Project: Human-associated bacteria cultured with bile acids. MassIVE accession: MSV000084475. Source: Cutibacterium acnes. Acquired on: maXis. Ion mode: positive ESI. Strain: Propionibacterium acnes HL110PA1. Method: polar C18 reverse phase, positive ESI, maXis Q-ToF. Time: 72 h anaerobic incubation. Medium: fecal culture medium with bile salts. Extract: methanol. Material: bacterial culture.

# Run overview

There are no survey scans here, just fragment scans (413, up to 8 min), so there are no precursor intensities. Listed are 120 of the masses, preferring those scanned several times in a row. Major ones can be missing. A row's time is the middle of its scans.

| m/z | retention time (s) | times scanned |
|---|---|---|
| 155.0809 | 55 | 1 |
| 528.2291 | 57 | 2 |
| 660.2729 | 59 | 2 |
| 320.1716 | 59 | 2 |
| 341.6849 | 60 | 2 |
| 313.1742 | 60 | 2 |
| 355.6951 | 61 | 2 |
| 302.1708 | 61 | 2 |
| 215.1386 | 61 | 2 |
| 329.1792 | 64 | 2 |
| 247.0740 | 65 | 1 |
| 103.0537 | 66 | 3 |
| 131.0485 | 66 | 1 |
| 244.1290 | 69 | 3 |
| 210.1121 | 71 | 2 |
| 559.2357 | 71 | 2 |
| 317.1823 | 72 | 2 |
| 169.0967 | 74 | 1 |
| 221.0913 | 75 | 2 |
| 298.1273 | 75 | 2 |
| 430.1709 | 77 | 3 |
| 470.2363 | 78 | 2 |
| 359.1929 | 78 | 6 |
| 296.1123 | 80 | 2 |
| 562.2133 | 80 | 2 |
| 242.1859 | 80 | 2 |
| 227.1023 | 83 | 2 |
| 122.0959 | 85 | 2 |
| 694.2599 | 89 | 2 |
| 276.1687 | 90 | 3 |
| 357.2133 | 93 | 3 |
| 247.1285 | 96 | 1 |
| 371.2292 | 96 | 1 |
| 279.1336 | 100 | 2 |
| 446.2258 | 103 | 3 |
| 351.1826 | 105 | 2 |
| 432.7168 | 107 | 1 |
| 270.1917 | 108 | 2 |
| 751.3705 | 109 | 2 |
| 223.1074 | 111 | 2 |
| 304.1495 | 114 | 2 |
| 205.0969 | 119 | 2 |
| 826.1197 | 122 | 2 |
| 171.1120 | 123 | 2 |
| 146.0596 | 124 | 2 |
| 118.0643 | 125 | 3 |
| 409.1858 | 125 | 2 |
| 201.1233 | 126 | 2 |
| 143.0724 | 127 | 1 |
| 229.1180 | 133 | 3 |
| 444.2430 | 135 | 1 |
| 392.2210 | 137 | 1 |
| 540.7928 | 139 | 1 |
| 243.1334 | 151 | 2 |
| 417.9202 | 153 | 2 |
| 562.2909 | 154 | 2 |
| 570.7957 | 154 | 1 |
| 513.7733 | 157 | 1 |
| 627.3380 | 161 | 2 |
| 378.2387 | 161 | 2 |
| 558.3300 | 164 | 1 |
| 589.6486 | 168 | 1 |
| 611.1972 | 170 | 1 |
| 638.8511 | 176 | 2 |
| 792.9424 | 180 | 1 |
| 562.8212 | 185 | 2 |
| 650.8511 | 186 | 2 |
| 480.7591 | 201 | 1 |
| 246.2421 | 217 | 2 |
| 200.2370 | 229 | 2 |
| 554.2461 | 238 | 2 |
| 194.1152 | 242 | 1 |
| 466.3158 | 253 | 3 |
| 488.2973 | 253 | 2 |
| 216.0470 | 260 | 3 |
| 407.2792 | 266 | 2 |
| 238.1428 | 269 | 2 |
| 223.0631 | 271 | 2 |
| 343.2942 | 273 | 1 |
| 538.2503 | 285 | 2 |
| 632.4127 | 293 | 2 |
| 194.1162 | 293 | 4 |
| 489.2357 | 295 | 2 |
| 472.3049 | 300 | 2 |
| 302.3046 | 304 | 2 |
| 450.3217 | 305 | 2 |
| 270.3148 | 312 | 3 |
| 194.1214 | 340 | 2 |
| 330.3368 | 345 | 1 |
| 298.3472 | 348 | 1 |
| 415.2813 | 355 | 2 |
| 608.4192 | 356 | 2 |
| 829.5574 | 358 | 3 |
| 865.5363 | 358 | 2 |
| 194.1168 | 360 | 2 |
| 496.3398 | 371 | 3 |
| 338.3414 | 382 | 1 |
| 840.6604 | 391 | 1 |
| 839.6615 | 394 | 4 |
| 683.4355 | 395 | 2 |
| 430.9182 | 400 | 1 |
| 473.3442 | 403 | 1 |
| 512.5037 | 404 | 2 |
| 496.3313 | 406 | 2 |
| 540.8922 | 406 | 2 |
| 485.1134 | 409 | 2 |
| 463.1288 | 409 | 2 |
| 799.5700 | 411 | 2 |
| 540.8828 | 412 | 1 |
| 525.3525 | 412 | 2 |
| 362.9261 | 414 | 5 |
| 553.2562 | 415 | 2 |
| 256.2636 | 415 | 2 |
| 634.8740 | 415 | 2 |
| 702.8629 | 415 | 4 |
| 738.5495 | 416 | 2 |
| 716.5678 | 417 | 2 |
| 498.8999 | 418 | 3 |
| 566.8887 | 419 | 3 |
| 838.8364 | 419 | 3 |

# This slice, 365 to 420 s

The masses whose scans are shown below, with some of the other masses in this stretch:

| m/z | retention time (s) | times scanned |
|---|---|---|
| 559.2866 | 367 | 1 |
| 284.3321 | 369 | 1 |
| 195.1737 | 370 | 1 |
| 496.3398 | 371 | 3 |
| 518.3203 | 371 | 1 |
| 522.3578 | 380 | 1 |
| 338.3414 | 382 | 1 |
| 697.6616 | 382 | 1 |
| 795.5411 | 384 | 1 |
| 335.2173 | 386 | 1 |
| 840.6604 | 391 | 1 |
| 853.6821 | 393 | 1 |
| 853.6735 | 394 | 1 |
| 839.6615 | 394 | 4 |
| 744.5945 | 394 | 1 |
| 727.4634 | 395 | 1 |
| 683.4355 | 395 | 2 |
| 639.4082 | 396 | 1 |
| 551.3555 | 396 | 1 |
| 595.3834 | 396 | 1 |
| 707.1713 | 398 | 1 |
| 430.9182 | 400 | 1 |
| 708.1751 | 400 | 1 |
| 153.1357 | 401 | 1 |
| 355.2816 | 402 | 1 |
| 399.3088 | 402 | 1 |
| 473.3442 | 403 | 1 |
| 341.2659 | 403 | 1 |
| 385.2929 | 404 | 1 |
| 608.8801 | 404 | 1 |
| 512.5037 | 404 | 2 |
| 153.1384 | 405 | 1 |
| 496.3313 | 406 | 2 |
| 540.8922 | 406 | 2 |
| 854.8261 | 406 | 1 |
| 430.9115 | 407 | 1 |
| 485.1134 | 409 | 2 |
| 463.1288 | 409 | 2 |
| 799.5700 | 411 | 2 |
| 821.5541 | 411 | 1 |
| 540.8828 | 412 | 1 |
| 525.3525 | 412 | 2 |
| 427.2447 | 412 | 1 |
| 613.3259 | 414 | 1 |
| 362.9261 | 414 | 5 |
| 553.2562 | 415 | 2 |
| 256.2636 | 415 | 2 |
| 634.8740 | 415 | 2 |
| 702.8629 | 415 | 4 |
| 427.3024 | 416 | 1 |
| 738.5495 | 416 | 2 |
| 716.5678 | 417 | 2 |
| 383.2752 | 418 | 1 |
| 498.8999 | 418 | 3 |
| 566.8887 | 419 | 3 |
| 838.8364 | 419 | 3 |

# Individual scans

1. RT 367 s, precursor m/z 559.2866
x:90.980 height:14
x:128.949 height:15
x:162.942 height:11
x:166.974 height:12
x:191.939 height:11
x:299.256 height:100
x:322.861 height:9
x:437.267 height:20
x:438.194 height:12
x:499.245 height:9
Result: Tentatively the lipid LPI 15:0 (C24H47O12P, [M+H]+).
Peak formulas, by exact mass:
m/z 162.942 C3O6P+
m/z 166.974 C3H4O6P+
m/z 299.256 C18H35O3+

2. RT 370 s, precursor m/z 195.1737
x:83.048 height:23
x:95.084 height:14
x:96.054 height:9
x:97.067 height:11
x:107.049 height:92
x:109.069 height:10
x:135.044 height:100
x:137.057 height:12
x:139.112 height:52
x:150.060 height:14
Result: Composition C13H23O+; not identified further. This scan alone may not settle the call.

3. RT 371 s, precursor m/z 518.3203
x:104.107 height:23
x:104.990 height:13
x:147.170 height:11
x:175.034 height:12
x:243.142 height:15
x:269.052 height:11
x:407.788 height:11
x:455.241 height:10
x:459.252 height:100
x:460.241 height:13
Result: Composition C24H50NNaO7P+; not identified further.

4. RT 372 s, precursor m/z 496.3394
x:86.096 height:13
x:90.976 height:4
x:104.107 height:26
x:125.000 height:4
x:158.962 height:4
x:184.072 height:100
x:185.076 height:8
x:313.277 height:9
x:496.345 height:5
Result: [M+H]+ of LPC 16:0, C24H50NO7P (rule-based lipid annotation).
Peak formulas, by exact mass:
m/z 86.096 C5H12N+
m/z 104.107 C5H14NO+
m/z 184.072 C5H15NO4P+

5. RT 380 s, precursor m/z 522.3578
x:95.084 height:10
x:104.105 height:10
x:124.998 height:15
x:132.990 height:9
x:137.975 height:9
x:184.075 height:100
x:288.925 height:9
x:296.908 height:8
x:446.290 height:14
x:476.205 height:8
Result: Tentative composition C26H53NO7P+.
Peak formulas, by exact mass:
m/z 95.084 C7H11+
m/z 184.075 C12H10NO+

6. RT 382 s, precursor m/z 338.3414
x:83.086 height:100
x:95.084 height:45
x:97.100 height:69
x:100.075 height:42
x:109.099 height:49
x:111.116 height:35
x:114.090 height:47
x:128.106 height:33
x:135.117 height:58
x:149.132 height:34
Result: Tentatively the lipid FA 22:1 amide (C22H43NO, [M+H]+).
Peak formulas, by exact mass:
m/z 83.086 C6H11+
m/z 95.084 C7H11+
m/z 97.100 C7H13+
m/z 100.075 C5H10NO+
m/z 111.116 C8H15+
m/z 114.090 C6H12NO+
m/z 128.106 C7H14NO+
m/z 135.117 C10H15+
m/z 149.132 C11H17+

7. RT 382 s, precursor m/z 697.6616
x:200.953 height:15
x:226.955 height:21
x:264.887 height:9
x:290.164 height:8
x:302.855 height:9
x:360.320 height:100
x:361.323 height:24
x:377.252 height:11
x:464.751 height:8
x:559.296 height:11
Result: Elutes with scan 6, and the two masses fit one molecule, C22H43NO, as [M+H]+ there and [2M+Na]+ here. So this ion is probably C44H86N2NaO2+.

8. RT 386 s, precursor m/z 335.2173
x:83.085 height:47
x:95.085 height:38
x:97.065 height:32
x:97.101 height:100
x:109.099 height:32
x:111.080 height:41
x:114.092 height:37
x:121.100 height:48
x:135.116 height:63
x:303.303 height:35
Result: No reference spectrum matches. Ranked ion formulas (unconfirmed): C15H31N2O6+ 0.10. Small ions: 135.116 C10H15+, 121.100 C9H13+, 111.080 C7H11O+, 97.101 C7H13+, 97.065 C6H9O+, 95.085 C7H11+, 83.085 C6H11+.

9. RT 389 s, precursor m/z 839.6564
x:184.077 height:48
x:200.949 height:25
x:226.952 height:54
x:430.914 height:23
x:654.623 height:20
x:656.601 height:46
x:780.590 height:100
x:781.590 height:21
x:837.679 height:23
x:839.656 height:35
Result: Tentative composition C46H93N2NaO7P+. This scan alone may not settle the call.

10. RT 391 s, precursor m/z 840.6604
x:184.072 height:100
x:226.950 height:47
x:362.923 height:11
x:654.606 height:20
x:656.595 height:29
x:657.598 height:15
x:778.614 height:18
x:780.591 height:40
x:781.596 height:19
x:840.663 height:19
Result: Tentative composition C46H93N2NaO7P+. What was isolated is the M+1 isotope of that ion.

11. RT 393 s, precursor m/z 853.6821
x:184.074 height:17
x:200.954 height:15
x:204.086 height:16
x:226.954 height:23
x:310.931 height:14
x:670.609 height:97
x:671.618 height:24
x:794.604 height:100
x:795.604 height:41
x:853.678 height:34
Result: Tentatively the lipid SM 42:1;O3 (C47H95N2O7P, [M+Na]+). This scan alone may not settle the call.
Peak formulas, by exact mass:
m/z 794.604 C44H86NNaO7P+
m/z 853.678 C47H95N2NaO7P+ (precursor)

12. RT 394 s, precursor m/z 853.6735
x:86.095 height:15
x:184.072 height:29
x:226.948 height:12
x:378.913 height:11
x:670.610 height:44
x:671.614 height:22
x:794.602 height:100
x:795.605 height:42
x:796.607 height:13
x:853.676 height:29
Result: Likely the lipid SM 42:1;O3 (C47H95N2O7P, [M+Na]+).
Peak formulas, by exact mass:
m/z 86.095 C5H12N+
m/z 794.602 C44H86NNaO7P+
m/z 853.676 C47H95N2NaO7P+ (precursor)

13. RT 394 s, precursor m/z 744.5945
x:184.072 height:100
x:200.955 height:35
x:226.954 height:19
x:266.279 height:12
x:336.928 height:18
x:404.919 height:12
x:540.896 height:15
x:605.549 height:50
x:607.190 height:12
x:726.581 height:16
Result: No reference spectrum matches. No formula scored well. Mass differences fit H2O to 726.581.

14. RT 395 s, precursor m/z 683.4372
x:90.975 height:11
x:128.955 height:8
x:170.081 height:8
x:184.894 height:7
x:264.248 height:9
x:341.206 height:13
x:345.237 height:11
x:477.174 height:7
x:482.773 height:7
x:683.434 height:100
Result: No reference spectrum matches. No formula scored well. Small ions: 170.081 C8H12NO3+.

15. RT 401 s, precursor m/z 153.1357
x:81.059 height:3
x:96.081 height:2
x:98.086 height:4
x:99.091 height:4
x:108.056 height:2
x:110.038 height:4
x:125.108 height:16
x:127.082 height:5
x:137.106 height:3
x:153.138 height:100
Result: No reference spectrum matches. No formula scored well. Small ions: 137.106 C8H13N2+.

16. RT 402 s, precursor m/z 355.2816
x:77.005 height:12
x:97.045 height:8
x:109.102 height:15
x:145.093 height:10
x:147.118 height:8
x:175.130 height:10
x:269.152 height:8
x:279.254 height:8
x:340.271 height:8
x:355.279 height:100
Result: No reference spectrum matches. No formula scored well. Small ions: 109.102 C8H13+.

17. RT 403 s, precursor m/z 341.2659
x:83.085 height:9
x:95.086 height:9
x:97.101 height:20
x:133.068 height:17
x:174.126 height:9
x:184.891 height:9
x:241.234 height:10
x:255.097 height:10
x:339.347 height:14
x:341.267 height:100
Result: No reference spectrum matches. No formula scored well. Small ions: 97.101 C7H13+, 95.086 C7H11+, 83.085 C6H11+.

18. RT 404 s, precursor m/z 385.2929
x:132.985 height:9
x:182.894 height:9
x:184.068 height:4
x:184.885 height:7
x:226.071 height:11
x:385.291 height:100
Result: Reads as siloxane background ion. This scan alone may not settle the call.

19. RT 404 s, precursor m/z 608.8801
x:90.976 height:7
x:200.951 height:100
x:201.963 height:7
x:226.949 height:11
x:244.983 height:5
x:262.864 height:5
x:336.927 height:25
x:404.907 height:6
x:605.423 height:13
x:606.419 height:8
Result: Reads as inorganic or metal-containing ion. This scan alone may not settle the call.

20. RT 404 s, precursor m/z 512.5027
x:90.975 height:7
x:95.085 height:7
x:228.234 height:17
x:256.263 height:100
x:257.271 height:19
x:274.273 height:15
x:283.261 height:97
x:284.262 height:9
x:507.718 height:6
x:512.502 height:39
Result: Composition C32H66NO3+; not identified further. This scan alone may not settle the call.
Peak formulas, by exact mass:
m/z 95.085 C7H11+
m/z 256.263 C16H34NO+
m/z 274.273 C16H36NO2+
m/z 283.261 C18H35O2+
m/z 512.502 C32H66NO3+ (precursor)

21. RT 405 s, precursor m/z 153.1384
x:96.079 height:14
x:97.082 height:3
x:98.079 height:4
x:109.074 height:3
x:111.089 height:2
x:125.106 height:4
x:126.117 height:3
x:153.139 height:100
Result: Composition C9H17N2+; not identified further. Class: Azepanes. This scan alone may not settle the call.
Peak formulas, by exact mass:
m/z 96.079 C6H10N+
m/z 125.106 C7H13N2+
m/z 153.139 C9H17N2+ (precursor)

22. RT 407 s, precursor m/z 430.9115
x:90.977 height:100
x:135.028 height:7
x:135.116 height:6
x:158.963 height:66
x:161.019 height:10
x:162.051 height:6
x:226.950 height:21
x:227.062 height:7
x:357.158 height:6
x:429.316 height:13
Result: Reads as salt cluster ion.

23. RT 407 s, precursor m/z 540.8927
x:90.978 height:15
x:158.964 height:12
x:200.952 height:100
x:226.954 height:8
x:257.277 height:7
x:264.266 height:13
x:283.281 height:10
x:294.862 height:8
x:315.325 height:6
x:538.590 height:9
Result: Reads as inorganic or metal-containing ion. This scan alone may not settle the call.

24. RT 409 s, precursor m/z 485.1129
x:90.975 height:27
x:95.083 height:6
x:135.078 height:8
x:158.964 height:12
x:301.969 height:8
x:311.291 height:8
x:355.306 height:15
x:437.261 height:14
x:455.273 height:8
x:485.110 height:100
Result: Composition C23H21F3N2NaO3S+; not identified further. Another ion of the same compound would help confirm this.

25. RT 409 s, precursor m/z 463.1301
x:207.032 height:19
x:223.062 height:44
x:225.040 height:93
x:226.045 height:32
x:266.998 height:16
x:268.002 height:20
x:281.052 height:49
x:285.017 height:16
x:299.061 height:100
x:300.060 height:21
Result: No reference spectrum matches. No formula scored well.

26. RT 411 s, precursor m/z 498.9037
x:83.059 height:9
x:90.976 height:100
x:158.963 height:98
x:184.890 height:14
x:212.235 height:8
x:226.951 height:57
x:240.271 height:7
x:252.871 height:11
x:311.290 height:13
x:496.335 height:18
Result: Reads as salt cluster ion.

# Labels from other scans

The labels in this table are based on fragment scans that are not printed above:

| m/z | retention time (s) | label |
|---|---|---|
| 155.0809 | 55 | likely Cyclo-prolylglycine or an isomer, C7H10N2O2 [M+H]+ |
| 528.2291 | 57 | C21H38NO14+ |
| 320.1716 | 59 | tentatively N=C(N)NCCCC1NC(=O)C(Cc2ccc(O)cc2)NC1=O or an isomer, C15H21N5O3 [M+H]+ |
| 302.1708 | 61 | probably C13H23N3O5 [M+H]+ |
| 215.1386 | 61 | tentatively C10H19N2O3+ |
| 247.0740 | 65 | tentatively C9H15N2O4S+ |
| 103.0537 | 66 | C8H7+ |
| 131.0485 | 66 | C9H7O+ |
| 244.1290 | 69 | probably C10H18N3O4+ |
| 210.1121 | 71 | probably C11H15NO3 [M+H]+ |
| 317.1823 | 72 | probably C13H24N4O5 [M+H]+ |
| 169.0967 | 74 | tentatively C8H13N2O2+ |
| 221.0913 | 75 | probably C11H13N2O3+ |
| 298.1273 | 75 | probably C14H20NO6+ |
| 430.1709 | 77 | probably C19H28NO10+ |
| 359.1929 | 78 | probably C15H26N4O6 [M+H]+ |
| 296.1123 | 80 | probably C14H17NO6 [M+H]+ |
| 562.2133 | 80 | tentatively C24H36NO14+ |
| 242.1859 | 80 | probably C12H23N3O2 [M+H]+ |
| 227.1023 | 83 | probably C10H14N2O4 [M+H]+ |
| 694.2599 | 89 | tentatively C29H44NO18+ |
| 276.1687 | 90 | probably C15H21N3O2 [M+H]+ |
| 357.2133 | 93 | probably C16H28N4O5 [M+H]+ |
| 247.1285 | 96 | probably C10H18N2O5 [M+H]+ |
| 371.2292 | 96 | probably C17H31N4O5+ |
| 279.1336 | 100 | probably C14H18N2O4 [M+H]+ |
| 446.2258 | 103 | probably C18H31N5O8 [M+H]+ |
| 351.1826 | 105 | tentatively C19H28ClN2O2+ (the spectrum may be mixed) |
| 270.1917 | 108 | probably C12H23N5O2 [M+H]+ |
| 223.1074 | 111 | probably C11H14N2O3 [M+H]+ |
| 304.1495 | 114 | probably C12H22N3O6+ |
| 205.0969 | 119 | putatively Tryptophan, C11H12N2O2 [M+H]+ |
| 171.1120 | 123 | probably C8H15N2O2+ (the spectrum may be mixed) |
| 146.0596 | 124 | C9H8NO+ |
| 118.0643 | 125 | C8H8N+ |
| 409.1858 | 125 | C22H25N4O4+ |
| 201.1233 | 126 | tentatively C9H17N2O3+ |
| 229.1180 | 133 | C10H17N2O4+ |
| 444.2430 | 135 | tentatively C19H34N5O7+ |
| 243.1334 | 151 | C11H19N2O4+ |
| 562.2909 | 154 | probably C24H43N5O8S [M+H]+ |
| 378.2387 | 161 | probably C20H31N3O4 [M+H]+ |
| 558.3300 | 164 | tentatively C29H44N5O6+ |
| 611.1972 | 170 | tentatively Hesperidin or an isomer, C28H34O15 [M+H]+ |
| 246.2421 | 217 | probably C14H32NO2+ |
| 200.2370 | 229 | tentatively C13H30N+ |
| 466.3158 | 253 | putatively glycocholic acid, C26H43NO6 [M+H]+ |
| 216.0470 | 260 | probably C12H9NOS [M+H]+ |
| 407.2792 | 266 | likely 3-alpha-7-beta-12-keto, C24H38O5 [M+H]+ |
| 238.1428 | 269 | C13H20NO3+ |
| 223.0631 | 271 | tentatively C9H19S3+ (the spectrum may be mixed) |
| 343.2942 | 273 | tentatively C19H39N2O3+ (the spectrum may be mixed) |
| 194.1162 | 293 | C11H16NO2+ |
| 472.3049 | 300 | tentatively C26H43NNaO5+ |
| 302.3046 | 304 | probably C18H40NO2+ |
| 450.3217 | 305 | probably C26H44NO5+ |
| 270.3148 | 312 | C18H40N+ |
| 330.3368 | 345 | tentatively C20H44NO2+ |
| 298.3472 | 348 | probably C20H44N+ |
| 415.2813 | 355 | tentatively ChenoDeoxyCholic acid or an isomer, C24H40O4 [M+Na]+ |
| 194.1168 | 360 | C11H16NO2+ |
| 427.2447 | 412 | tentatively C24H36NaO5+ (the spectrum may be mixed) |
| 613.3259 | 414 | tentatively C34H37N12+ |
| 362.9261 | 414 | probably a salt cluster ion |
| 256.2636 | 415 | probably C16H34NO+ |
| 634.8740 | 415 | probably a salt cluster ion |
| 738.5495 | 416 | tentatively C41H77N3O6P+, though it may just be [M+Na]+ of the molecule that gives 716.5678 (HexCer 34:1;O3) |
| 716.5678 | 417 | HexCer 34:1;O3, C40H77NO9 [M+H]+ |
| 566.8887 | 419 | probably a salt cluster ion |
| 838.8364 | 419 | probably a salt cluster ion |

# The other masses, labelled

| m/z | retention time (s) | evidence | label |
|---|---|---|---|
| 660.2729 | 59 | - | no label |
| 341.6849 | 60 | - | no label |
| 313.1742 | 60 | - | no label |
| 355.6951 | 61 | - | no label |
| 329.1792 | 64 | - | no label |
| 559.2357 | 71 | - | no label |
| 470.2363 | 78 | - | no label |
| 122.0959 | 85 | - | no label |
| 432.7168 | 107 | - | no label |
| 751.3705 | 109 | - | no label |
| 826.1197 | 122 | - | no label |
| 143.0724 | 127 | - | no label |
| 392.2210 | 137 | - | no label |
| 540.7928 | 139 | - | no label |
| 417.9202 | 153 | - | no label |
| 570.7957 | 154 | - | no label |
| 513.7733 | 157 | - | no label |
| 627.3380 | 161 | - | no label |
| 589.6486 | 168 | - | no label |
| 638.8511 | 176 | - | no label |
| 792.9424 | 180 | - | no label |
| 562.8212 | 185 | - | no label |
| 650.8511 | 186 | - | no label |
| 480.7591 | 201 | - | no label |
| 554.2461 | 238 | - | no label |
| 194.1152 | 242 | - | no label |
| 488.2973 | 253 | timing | probably [M+Na]+ of the molecule that gives 466.3158 (putatively glycocholic acid) |
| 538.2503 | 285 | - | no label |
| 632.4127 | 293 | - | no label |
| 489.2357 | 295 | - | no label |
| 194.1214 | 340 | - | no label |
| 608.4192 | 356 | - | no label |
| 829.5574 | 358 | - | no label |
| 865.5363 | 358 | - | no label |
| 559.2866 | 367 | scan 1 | tentatively LPI 15:0, C24H47O12P [M+H]+ |
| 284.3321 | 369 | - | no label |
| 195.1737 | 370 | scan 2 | probably C13H23O+ |
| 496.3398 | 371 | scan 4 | LPC 16:0, C24H50NO7P [M+H]+ |
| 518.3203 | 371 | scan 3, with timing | probably [M+Na]+ of the molecule that gives 496.3398 (LPC 16:0) |
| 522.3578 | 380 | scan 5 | tentatively C26H53NO7P+ |
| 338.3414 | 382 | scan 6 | tentatively FA 22:1 amide, C22H43NO [M+H]+, usually a lab contaminant |
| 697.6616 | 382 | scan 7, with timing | probably [2M+Na]+ of the molecule that gives 338.3414 (tentatively FA 22:1 amide), usually a lab contaminant |
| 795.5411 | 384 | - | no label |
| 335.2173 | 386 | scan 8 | no label |
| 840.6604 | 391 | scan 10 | perhaps an isotope peak of C46H93N2NaO7P+ |
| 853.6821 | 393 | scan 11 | tentatively SM 42:1;O3, C47H95N2O7P [M+Na]+ |
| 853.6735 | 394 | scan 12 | likely SM 42:1;O3, C47H95N2O7P [M+Na]+ |
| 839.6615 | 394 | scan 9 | tentatively C46H93N2NaO7P+ |
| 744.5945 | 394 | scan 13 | no label |
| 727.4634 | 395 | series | probably an ethoxylated polymer, one of a series 44.026 Da apart in neutral mass |
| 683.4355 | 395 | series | probably an ethoxylated polymer, one of a series 44.026 Da apart in neutral mass |
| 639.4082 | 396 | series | probably an ethoxylated polymer, one of a series 44.026 Da apart in neutral mass |
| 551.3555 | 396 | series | probably an ethoxylated polymer, one of a series 44.026 Da apart in neutral mass |
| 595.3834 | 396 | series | probably an ethoxylated polymer, one of a series 44.026 Da apart in neutral mass |
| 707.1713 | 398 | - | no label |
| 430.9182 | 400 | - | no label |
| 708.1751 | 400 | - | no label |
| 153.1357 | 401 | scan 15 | no label |
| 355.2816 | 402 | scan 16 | no label |
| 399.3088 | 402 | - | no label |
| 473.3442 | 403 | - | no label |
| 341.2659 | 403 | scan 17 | no label |
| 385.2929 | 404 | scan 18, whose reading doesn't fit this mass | no label |
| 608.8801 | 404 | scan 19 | probably an inorganic or metal-containing ion |
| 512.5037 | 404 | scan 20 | probably C32H66NO3+ |
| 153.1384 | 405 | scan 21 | probably C9H17N2+ |
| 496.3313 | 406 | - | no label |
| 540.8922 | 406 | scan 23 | probably an inorganic or metal-containing ion |
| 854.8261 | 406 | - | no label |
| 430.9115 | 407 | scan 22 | probably a salt cluster ion |
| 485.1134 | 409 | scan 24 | probably C23H21F3N2NaO3S+ |
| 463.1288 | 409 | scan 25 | no label |
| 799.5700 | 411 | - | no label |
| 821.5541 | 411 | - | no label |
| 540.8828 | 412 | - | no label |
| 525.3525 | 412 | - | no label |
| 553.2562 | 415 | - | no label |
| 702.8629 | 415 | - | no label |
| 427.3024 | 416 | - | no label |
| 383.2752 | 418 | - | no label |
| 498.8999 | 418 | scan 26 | probably a salt cluster ion |

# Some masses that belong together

- At 253 s, 2 masses probably come from one molecule, putatively glycocholic acid (C26H43NO6): 466.3158 [M+H]+ and 488.2973 [M+Na]+.
- At 371 s, 2 masses probably come from one molecule, LPC 16:0 (C24H50NO7P): 496.3398 [M+H]+ and 518.3203 [M+Na]+.
- At 382 s, 2 masses probably come from one molecule, tentatively FA 22:1 amide (C22H43NO), usually a lab contaminant: 338.3414 [M+H]+ and 697.6616 [2M+Na]+.